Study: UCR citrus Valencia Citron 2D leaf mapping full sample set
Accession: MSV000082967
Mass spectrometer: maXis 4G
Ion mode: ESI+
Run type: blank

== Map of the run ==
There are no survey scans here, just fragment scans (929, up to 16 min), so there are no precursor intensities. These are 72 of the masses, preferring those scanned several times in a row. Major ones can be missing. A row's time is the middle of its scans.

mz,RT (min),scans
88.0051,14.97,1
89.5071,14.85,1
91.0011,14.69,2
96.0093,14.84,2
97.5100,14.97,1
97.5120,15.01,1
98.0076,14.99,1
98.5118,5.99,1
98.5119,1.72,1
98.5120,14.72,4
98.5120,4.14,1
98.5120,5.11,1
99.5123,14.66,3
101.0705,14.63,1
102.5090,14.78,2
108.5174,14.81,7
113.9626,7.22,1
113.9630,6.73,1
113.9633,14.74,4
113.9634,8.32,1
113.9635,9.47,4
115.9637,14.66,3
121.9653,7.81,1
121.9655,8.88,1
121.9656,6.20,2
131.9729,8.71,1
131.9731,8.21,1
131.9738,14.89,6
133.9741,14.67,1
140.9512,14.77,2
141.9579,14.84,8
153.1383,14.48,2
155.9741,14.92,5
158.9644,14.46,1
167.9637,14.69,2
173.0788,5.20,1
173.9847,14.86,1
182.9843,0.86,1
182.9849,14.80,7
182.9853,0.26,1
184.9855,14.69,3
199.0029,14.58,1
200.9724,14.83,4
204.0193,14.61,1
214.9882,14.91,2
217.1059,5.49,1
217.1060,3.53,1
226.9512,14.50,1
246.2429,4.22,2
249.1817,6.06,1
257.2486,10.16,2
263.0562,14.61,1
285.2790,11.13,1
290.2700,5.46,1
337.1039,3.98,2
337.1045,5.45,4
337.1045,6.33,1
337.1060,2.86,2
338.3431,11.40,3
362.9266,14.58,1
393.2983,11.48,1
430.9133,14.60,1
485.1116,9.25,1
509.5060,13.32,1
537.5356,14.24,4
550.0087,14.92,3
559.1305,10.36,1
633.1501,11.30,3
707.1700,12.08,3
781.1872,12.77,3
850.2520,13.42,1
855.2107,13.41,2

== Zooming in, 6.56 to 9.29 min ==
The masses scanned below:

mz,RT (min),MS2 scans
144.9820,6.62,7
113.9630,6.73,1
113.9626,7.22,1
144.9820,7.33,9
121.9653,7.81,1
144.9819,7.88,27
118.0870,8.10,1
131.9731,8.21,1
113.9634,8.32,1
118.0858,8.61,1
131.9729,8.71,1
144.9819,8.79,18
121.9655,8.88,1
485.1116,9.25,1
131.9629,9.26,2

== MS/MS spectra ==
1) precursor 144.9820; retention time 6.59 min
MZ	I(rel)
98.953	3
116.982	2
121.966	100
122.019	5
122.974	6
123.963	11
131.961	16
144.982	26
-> Likely inorganic or metal-containing ion. (p = 0.80)

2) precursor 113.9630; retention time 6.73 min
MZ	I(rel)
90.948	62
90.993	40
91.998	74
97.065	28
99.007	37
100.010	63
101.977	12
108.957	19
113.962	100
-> Likely inorganic or metal-containing ion. A better scan would help confirm this. (p = 0.65)

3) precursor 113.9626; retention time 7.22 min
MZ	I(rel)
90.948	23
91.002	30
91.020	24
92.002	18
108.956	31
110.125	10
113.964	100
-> Likely inorganic or metal-containing ion. A better scan would help confirm this. (p = 0.61)

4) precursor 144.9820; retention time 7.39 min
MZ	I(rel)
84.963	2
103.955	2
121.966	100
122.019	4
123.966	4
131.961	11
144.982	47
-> Likely inorganic or metal-containing ion. (p = 0.80)

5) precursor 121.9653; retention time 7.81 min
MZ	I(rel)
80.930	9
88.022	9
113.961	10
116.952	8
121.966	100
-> Likely inorganic or metal-containing ion. A better scan would help confirm this. (p = 0.69)

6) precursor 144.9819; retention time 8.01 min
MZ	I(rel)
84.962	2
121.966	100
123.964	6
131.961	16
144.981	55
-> Likely inorganic or metal-containing ion. (p = 0.80)

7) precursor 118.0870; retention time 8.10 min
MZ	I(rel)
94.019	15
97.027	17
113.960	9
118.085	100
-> Ion formula C5H12NO2+; adduct and structure open. A better scan would help confirm this.

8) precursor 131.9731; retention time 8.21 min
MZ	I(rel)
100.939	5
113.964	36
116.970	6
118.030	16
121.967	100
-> Likely inorganic or metal-containing ion. A better scan would help confirm this. (p = 0.77)

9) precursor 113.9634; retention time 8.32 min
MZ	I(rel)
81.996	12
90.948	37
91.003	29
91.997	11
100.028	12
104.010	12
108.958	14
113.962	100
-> Likely inorganic or metal-containing ion. A better scan would help confirm this. (p = 0.74)

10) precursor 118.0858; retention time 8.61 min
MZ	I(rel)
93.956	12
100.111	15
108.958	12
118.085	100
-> Best ion formula, uncertain: C5H12NO2+.

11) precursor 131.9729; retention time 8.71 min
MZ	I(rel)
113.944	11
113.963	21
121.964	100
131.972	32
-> Likely inorganic or metal-containing ion. A better scan would help confirm this. (p = 0.76)

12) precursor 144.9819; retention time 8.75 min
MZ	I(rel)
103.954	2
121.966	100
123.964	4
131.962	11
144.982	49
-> Likely inorganic or metal-containing ion. (p = 0.80)

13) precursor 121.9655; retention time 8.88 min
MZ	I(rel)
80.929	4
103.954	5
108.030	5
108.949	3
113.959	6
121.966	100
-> Likely inorganic or metal-containing ion. A better scan would help confirm this. (p = 0.74)

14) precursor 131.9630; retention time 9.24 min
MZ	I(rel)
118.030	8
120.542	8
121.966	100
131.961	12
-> Likely inorganic or metal-containing ion. A better scan would help confirm this. (p = 0.77)

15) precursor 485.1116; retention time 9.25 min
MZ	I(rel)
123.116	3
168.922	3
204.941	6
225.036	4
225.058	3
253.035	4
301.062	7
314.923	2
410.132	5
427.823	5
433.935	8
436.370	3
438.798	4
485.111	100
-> Best ion formula, uncertain: C23H21F3N2NaO3S+. Another ion of the same compound would help confirm this.

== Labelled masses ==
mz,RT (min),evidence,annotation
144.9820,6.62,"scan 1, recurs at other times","probably an inorganic or metal-containing ion (perhaps background, or a peak's tail)"
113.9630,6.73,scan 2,probably an inorganic or metal-containing ion
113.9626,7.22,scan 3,probably an inorganic or metal-containing ion
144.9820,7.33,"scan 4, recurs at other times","probably an inorganic or metal-containing ion (perhaps background, or a peak's tail)"
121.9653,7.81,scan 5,probably an inorganic or metal-containing ion
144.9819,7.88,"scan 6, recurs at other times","probably an inorganic or metal-containing ion (perhaps background, or a peak's tail)"
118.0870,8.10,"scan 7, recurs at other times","probably C5H12NO2+ (perhaps background, or a peak's tail)"
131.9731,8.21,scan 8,probably an inorganic or metal-containing ion
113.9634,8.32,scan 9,probably an inorganic or metal-containing ion
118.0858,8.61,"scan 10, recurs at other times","tentatively C5H12NO2+ (perhaps background, or a peak's tail)"
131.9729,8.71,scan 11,probably an inorganic or metal-containing ion
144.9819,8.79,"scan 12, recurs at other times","probably an inorganic or metal-containing ion (perhaps background, or a peak's tail)"
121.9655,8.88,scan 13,probably an inorganic or metal-containing ion
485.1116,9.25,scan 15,tentatively C23H21F3N2NaO3S+
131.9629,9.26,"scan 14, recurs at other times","probably an inorganic or metal-containing ion (perhaps background, or a peak's tail)"